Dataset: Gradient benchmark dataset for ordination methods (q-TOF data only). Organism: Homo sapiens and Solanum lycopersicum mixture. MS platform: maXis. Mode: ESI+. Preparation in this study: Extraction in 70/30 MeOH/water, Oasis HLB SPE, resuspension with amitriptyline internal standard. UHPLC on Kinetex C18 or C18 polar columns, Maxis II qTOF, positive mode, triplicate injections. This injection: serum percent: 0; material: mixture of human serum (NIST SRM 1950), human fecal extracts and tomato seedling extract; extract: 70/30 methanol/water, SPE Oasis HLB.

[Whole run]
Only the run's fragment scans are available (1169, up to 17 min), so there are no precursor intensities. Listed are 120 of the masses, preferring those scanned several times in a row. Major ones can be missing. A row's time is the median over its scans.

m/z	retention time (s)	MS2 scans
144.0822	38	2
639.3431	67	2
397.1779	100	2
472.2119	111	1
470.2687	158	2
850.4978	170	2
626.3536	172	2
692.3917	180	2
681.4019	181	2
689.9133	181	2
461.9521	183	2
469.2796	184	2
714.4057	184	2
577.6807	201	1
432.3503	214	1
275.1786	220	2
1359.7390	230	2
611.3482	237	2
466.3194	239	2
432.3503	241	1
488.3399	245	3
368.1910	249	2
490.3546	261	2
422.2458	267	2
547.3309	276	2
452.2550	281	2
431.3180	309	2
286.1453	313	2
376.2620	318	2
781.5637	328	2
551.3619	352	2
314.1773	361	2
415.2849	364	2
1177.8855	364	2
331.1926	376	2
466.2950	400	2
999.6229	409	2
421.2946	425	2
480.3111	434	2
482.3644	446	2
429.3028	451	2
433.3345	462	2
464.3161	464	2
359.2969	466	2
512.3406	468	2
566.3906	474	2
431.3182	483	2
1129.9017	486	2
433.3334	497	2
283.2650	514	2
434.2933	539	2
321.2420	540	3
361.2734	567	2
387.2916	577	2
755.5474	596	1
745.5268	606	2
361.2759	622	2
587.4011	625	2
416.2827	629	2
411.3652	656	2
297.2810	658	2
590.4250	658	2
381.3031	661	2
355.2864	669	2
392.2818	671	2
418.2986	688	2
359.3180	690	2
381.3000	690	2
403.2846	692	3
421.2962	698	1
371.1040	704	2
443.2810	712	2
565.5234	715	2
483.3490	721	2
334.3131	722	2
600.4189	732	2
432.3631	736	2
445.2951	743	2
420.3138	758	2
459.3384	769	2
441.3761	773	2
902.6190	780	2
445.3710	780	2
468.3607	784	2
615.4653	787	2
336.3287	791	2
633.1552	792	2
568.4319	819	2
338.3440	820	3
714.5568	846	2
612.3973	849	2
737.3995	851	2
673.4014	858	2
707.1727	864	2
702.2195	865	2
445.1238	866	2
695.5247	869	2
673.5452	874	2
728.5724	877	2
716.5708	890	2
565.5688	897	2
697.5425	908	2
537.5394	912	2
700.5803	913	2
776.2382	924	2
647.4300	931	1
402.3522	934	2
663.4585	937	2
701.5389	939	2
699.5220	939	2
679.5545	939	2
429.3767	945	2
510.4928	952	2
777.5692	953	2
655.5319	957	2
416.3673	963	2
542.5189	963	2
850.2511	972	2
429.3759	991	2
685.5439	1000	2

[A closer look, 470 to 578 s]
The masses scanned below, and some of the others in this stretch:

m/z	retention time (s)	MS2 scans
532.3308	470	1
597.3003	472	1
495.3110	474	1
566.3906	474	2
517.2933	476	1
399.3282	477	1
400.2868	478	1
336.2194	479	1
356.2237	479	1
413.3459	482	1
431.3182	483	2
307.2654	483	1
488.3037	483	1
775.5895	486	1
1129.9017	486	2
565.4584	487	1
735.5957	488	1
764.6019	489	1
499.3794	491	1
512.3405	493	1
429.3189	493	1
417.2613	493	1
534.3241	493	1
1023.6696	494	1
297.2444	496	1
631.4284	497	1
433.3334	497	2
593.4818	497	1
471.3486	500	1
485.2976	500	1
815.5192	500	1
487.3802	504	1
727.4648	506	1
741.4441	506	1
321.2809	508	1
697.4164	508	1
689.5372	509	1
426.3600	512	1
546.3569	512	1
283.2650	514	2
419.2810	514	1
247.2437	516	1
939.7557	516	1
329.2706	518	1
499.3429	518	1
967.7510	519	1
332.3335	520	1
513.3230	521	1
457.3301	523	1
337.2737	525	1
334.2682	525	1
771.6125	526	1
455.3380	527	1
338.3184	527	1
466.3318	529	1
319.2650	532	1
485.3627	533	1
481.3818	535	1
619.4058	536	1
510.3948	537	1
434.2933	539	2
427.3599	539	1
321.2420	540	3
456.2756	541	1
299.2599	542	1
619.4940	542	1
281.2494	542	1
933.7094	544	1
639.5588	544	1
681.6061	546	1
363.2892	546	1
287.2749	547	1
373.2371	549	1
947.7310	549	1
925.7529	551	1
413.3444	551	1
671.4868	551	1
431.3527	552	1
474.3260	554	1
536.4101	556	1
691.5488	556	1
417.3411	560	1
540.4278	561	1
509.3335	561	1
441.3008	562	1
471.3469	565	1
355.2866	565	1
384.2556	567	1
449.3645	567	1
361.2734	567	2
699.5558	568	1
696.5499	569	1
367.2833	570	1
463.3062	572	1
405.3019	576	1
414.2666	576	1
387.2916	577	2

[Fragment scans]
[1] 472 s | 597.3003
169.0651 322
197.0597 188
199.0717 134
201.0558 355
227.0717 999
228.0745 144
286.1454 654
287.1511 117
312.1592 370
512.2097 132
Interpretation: Likely formula C36H40N2O6 ([M+H]+, ion C36H41N2O6+).
Possible structures for C36H40N2O6 [M+H]+ (probability):
O=C(C1C=CC(C=Cc2ccc3c(c2)OCO3)C(C=Cc2ccc3c(c2)OCO3)C1C(=O)N1CCCCC1)N1CCCCC1: 7%
Pipercyclobutanamide B, O=C(C=CC1C(C=CC=Cc2ccc3c(c2)OCO3)C(C(=O)N2CCCCC2)C1c1ccc2c(c1)OCO2)N1CCCCC1: 5%
O=C(C=CC1C(C=Cc2ccc3c(c2)OCO3)C(C=Cc2ccc3c(c2)OCO3)C1C(=O)N1CCCCC1)N1CCCCC1: 4%
O=C(C=CC1C(C=Cc2ccc3c(c2)OCO3)C(C=CC(=O)N2CCCCC2)C1c1ccc2c(c1)OCO2)N1CCCCC1 (in silico): 4%
other: 80%
Fragment ions:
169.0651 = C12H9O+
197.0597 = C13H9O2+
199.0717 = C8H11N2O4+
201.0558 = C12H9O3+
227.0717 = C14H11O3+
286.1454 = C17H20NO3+
312.1592 = C19H22NO3+

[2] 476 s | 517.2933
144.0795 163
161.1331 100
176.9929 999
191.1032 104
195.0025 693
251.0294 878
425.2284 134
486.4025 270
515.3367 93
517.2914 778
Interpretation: Tentative composition C24H47NaO8P+.
Fragment ions:
161.1331 = C12H17+
176.9929 = C3H7NaO5P+
195.0025 = C3H9NaO6P+
251.0294 = C6H13NaO7P+
517.2914 = C24H47NaO8P+ (precursor)

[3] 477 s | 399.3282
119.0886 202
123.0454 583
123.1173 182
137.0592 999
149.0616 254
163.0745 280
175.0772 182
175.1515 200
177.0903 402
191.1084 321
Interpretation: Ion formula C27H43O2+; adduct and structure open.

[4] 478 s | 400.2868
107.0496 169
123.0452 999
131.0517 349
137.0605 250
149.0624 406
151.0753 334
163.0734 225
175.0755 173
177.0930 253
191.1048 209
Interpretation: Tentative composition C25H38NO3+.
Fragment ions:
107.0496 = C7H7O+
123.0452 = C7H7O2+
137.0605 = C8H9O2+
151.0753 = C9H11O2+
175.0755 = C11H11O2+

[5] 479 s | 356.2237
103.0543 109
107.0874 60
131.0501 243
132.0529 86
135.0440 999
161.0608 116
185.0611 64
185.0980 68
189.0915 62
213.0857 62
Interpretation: Ion formula C22H30NO3+; adduct and structure open. Likely class: Benzodioxoles.
Fragment ions:
103.0543 = C8H7+
131.0501 = C9H7O+
135.0440 = C8H7O2+
161.0608 = C10H9O2+
189.0915 = C12H13O2+

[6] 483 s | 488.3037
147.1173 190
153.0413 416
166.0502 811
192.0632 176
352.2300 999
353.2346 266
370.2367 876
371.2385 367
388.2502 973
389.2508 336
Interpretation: Likely formula C28H41NO6 ([M+H]+, ion C28H42NO6+).
Fragment ions:
147.1173 = C11H15+
153.0413 = C7H7NO3+•
166.0502 = C8H8NO3+
370.2367 = C23H32NO3+
388.2502 = C23H34NO4+

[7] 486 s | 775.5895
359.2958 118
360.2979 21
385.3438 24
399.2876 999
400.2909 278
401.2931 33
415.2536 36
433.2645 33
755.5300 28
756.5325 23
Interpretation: Ion formula C48H80NaO6+; adduct and structure open. Another ion of the same compound would help confirm this.
Fragment ions:
359.2958 = C24H39O2+
399.2876 = C24H40NaO3+

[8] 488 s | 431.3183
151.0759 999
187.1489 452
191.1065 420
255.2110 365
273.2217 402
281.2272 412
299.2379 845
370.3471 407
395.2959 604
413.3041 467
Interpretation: Ion formula C27H43O4+; adduct and structure open.
Fragment ions:
151.0759 = C9H11O2+
187.1489 = C14H19+
191.1065 = C12H15O2+
255.2110 = C19H27+
273.2217 = C19H29O+
281.2272 = C21H29+
299.2379 = C21H31O+
395.2959 = C27H39O2+
413.3041 = C27H41O3+

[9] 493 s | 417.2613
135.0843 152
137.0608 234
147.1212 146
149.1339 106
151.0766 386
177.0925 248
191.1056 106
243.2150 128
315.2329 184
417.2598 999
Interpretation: Tentative composition C23H38NaO5+. This scan alone may not settle the call.

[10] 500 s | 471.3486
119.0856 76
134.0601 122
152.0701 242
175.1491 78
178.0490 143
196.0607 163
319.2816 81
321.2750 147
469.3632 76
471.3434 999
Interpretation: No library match. Formula: undetermined. Fragments with one fitting formula: 119.0856 C9H11+.

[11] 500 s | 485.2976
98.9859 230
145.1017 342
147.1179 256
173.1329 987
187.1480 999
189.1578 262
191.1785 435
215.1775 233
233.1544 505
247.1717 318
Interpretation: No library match. Formula: undetermined. Fragments with one fitting formula: 173.1329 C13H17+, 145.1017 C11H13+.

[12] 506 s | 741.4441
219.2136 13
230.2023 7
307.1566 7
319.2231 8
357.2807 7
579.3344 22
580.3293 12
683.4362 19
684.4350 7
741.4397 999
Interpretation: Tentative composition C37H66NaO13+. Another ion of the same compound would help confirm this.
Fragment ions:
230.2023 = C17H26+•
319.2231 = C18H32NaO3+
357.2807 = C24H37O2+
579.3344 = C26H52NaO12+
741.4397 = C37H66NaO13+ (precursor)

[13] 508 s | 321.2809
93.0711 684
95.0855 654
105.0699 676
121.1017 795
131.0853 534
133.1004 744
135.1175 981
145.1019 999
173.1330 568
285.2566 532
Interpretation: Likely formula C21H36O2 ([M+H]+, ion C21H37O2+).
Possible structures for C21H36O2 [M+H]+ (probability):
pregnanediol, CC(O)C1CCC2C3CCC4CC(O)CCC4(C)C3CCC12C: 28%
bolasterone m, CC1CC2CC(O)CCC2(C)C2CCC3(C)C(CCC3(C)O)C12: 5%
other: 67%
Fragment ions:
95.0855 = C7H11+
105.0699 = C8H9+
121.1017 = C9H13+
131.0853 = C10H11+
133.1004 = C10H13+
135.1175 = C10H15+
145.1019 = C11H13+
173.1330 = C13H17+
285.2566 = C21H33+

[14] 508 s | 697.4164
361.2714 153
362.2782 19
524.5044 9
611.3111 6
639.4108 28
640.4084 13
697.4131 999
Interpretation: Likely formula C35H62O12 ([M+Na]+, ion C35H62NaO12+). Another ion of the same compound would help confirm this.
Fragment ions:
361.2714 = C21H38NaO3+
697.4131 = C35H62NaO12+ (precursor)

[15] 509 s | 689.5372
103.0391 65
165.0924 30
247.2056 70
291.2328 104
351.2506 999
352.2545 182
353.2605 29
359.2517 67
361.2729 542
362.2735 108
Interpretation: Tentative composition C40H74NaO7+.
Fragment ions:
103.0391 = C4H7O3+
247.2056 = C17H27O+
291.2328 = C19H31O2+
351.2506 = C19H36NaO4+

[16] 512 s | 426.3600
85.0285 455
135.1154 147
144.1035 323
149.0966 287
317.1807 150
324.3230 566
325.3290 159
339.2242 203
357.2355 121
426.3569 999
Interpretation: Tentative composition C25H48NO4+.

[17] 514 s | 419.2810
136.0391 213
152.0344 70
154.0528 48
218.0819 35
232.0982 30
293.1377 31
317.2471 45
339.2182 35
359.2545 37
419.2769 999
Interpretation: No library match. Formula: undetermined.

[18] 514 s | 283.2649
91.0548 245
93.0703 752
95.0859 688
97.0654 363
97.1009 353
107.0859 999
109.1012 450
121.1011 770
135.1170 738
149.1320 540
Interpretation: Likely formula C18H34O2 ([M+H]+, ion C18H35O2+).
Fragment ions:
91.0548 = C7H7+
93.0703 = C7H9+
95.0859 = C7H11+
97.0654 = C6H9O+
97.1009 = C7H13+
107.0859 = C8H11+
109.1012 = C8H13+
121.1011 = C9H13+
135.1170 = C10H15+
149.1320 = C11H17+

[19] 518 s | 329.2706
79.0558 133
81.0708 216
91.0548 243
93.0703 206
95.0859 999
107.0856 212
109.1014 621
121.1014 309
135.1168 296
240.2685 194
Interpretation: Tentatively 1,2-dihydroxyheptadec-16-en-4-yl acetate, C=CCCCCCCCCCCCC(CC(O)CO)OC(C)=O or a related isomer (C19H36O4, [M+H]+).
Fragment ions:
81.0708 = C6H9+
91.0548 = C7H7+
93.0703 = C7H9+
95.0859 = C7H11+
107.0856 = C8H11+
109.1014 = C8H13+
121.1014 = C9H13+
135.1168 = C10H15+

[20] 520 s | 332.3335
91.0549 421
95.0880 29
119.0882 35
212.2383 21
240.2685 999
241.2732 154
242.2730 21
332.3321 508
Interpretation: Tentatively Benzyl-dimethyl-tetradecylammonium, CCCCCCCCCCCCCC[N+](C)(C)Cc1ccccc1 or a related isomer (C23H42N, [M]+). This scan alone may not settle the call.
Possible structures for C23H42N [M]+ (probability):
Benzyl-dimethyl-tetradecylammonium, CCCCCCCCCCCCCC[N+](C)(C)Cc1ccccc1: 26%
other: 74%
Fragment ions:
91.0549 = C7H7+
240.2685 = C16H34N+
332.3321 = C23H42N+ (precursor)

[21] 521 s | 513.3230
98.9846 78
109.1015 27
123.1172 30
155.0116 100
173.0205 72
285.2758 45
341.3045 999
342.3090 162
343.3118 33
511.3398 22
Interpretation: Probably LPG 18:0, C24H49O9P, as [M+H]+.
Fragment ions:
98.9846 = H4O4P+
173.0205 = C3H10O6P+
341.3045 = C21H41O3+

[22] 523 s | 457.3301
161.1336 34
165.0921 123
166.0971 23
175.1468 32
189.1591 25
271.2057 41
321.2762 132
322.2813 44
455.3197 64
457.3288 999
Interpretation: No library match. Formula: undetermined.

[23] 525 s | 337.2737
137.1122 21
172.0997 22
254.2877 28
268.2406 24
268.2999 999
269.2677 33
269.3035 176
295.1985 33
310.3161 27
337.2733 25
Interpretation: Ion formula C19H38NaO3+; adduct and structure open. Another ion of the same compound would help confirm this. Some main peaks are unassigned, so the spectrum may be mixed.

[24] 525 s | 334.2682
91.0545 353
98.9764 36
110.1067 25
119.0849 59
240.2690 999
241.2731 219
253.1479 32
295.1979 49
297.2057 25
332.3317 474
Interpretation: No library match. Formula: undetermined. Fragments with one fitting formula: 119.0849 C9H11+, 91.0545 C7H7+.

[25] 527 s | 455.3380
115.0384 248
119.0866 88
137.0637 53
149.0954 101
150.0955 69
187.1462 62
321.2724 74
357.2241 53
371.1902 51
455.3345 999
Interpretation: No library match. Formula: undetermined. Fragments with one fitting formula: 115.0384 C5H7O3+.

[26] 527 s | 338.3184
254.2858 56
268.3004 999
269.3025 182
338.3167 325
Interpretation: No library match. Candidate ion formulas, none certain: C20H40N3O+ 0.69. If right, neutral C20H39N3O, [M+H]+. Assuming C20H40N3O+: assigned product ions: 268.3004 C18H38N+, 254.2858 C17H36N+.

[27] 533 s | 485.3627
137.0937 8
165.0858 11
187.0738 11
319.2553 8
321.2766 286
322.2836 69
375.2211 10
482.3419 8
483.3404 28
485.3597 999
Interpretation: Likely formula C29H50O4 ([M+Na]+, ion C29H50NaO4+). Another ion of the same compound would help confirm this.
Fragment ions:
321.2766 = C19H38NaO2+
485.3597 = C29H50NaO4+ (precursor)

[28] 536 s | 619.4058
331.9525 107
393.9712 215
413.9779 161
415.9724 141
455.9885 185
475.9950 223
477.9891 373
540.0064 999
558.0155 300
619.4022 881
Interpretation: Tentative composition C30H60NaO11+. Some main peaks are unassigned, so the spectrum may be mixed.

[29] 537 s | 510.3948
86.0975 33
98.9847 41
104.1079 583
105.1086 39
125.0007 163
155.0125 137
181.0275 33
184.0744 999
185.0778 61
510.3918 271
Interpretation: Probably LPC O-18:0, C26H56NO6P, as [M+H]+.
Fragment ions:
98.9847 = H4O4P+
104.1079 = C5H14NO+
125.0007 = C2H6O4P+
184.0744 = C5H15NO4P+
510.3918 = C26H57NO6P+ (precursor)

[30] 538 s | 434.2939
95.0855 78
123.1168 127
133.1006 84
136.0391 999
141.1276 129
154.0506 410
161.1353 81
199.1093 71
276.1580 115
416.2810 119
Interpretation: Likely formula C25H39NO5 ([M+H]+, ion C25H40NO5+).
Fragment ions:
95.0855 = C7H11+
123.1168 = C9H15+
133.1006 = C10H13+
136.0391 = C7H6NO2+
141.1276 = C9H17O+
154.0506 = C7H8NO3+
416.2810 = C25H38NO4+

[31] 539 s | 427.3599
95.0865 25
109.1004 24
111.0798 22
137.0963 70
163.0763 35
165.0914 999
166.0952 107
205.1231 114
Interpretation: Likely formula C29H46O2 ([M+H]+, ion C29H47O2+).
Fragment ions:
137.0963 = C9H13O+
165.0914 = C10H13O2+
205.1231 = C13H17O2+

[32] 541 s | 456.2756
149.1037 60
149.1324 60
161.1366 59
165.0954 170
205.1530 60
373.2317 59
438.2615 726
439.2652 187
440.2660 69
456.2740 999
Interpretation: Comes out with scan 30, and together they fit one molecule, C25H39NO5, as [M+H]+ there and [M+Na]+ here. So this ion is probably C25H39NNaO5+.
Fragment ions:
149.1324 = C11H17+
438.2615 = C25H37NNaO4+
456.2740 = C25H39NNaO5+ (precursor)

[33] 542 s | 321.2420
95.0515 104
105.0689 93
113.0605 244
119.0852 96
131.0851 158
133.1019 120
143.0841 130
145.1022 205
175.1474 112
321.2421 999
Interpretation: Tentative composition C18H34NaO3+. This scan alone may not settle the call.

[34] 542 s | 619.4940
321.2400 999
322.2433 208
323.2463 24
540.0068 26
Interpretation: Tentative composition C36H68NaO6+.
Fragment ions:
321.2400 = C18H34NaO3+

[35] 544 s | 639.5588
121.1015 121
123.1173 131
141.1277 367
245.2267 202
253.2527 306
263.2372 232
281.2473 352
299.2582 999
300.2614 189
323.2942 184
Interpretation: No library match. Candidate ion formulas, none certain: C39H75O6+ 0.83. If right, neutral C39H74O6, [M+H]+. Assuming C39H75O6+: fragment formulas: 323.2942 C21H39O2+, 299.2582 C18H35O3+, 281.2473 C18H33O2+, 263.2372 C18H31O+, 253.2527 C17H33O+, 245.2267 C18H29+, 141.1277 C9H17O+, 123.1173 C9H15+, 121.1015 C9H13+.

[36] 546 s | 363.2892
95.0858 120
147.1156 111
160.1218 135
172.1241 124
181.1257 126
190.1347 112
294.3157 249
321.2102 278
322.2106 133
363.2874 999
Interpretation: Ion formula C21H40NaO3+; adduct and structure open. Another ion of the same compound would help confirm this.

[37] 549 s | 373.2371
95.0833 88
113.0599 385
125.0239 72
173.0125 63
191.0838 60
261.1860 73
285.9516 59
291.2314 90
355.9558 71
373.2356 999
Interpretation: Tentative composition C21H34NaO4+.

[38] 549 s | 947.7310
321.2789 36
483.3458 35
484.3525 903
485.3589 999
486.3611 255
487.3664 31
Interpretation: Tentative composition C58H100NaO8+. Another ion of the same compound would help confirm this.
Fragment ions:
484.3525 = C29H49NaO4+•
485.3589 = C29H50NaO4+

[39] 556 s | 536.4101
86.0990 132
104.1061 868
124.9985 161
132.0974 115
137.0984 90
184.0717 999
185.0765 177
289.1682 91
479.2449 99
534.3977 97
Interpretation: Tentative composition C28H59NO6P+.

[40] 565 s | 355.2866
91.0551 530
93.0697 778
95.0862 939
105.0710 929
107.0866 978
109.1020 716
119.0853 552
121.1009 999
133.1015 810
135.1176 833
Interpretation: Likely formula C21H38O4 ([M+H]+, ion C21H39O4+).
Fragment ions:
91.0551 = C7H7+
93.0697 = C7H9+
95.0862 = C7H11+
105.0710 = C8H9+
107.0866 = C8H11+
109.1020 = C8H13+
119.0853 = C9H11+
121.1009 = C9H13+
133.1015 = C10H13+
135.1176 = C10H15+

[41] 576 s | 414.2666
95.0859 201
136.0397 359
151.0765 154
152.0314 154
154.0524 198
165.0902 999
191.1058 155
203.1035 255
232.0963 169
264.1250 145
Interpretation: Tentative composition C25H36NO4+.
Fragment ions:
95.0859 = C7H11+
136.0397 = C7H6NO2+
151.0765 = C9H11O2+
165.0902 = C10H13O2+
232.0963 = C13H14NO3+

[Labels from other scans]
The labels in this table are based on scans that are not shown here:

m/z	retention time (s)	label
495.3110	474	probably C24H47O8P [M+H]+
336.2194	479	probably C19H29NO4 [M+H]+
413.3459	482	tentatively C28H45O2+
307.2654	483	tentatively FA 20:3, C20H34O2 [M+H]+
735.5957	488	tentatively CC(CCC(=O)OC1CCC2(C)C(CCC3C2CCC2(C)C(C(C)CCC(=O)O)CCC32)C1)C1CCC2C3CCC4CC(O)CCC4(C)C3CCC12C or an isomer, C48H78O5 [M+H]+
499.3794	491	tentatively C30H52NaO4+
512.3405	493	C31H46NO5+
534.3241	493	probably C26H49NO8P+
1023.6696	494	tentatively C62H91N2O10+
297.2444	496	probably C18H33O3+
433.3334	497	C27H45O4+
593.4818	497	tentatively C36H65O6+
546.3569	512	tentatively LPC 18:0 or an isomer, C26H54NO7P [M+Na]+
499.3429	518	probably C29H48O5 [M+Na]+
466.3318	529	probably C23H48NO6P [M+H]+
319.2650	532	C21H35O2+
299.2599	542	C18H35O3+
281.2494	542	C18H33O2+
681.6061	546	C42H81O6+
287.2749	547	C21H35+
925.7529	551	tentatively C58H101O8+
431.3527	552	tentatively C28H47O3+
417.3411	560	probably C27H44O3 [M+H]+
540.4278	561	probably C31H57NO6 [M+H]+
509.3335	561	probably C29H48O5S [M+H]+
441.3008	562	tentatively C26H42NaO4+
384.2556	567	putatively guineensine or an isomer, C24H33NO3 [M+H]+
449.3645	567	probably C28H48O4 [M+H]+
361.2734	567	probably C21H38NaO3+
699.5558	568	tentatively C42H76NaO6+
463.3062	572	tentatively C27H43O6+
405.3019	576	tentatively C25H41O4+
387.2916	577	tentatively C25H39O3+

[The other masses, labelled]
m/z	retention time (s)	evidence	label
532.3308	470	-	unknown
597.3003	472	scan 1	probably C36H40N2O6 [M+H]+
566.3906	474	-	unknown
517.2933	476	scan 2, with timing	probably [M+Na]+ of the molecule that gives 495.3110 (C24H47O8P)
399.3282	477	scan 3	probably C27H43O2+
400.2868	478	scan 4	tentatively C25H38NO3+
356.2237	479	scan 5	C22H30NO3+
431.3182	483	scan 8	C27H43O4+
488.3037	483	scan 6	probably C28H41NO6 [M+H]+
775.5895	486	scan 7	probably C48H80NaO6+
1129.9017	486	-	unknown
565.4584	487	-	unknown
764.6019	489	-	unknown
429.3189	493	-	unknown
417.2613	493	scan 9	tentatively C23H38NaO5+
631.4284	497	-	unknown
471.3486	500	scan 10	unknown
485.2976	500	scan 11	unknown
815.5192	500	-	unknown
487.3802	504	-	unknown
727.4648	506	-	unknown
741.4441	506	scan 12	tentatively C37H66NaO13+
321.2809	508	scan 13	probably C21H36O2 [M+H]+
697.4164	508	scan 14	probably C35H62O12 [M+Na]+
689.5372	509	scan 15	tentatively C40H74NaO7+
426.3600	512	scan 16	tentatively C25H48NO4+
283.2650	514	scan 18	probably C18H34O2 [M+H]+
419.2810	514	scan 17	unknown
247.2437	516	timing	probably [M+H-2H2O]+ of the molecule that gives 283.2650 (C18H34O2)
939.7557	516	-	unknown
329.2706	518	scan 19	tentatively 1,2-dihydroxyheptadec-16-en-4-yl acetate or an isomer, C19H36O4 [M+H]+
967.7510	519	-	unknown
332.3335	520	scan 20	tentatively Benzyl-dimethyl-tetradecylammonium or an isomer, C23H42N [M]+, usually a lab contaminant
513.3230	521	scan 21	likely LPG 18:0, C24H49O9P [M+H]+
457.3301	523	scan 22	unknown
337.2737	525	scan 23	probably C19H38NaO3+ (the spectrum may be mixed)
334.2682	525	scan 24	unknown
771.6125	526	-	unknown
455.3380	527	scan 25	unknown
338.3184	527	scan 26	unknown
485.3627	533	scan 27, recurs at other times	probably C29H50O4 [M+Na]+ (perhaps background, or a peak's tail)
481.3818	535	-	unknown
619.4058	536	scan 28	tentatively C30H60NaO11+ (the spectrum may be mixed)
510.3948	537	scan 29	likely LPC O-18:0, C26H56NO6P [M+H]+
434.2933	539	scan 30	probably C25H39NO5 [M+H]+
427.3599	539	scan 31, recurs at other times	probably C29H46O2 [M+H]+ (perhaps background, or a peak's tail)
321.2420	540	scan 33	tentatively C18H34NaO3+
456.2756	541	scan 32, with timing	probably [M+Na]+ of the molecule that gives 434.2933 (C25H39NO5)
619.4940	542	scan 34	tentatively C36H68NaO6+
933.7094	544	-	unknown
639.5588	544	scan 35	unknown
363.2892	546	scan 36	probably C21H40NaO3+
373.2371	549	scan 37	tentatively C21H34NaO4+
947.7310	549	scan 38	tentatively C58H100NaO8+
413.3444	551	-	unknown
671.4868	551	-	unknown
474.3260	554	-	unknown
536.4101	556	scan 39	tentatively C28H59NO6P+
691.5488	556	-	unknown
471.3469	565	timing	probably [M+Na]+ of the molecule that gives 449.3645 (C28H48O4)
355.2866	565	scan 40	probably C21H38O4 [M+H]+
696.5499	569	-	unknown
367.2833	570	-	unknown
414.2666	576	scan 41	tentatively C25H36NO4+

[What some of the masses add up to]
- At 474 s, 2 masses probably come from one molecule, C24H47O8P: 495.3110 [M+H]+ and 517.2933 [M+Na]+.
- At 514 s, 2 masses probably come from one molecule, C18H34O2: 283.2650 [M+H]+ and 247.2437 [M+H-2H2O]+.
- At 539 s, 2 masses probably come from one molecule, C25H39NO5: 434.2933 [M+H]+ and 456.2756 [M+Na]+.
- At 567 s, 2 masses probably come from one molecule, C28H48O4: 449.3645 [M+H]+ and 471.3469 [M+Na]+.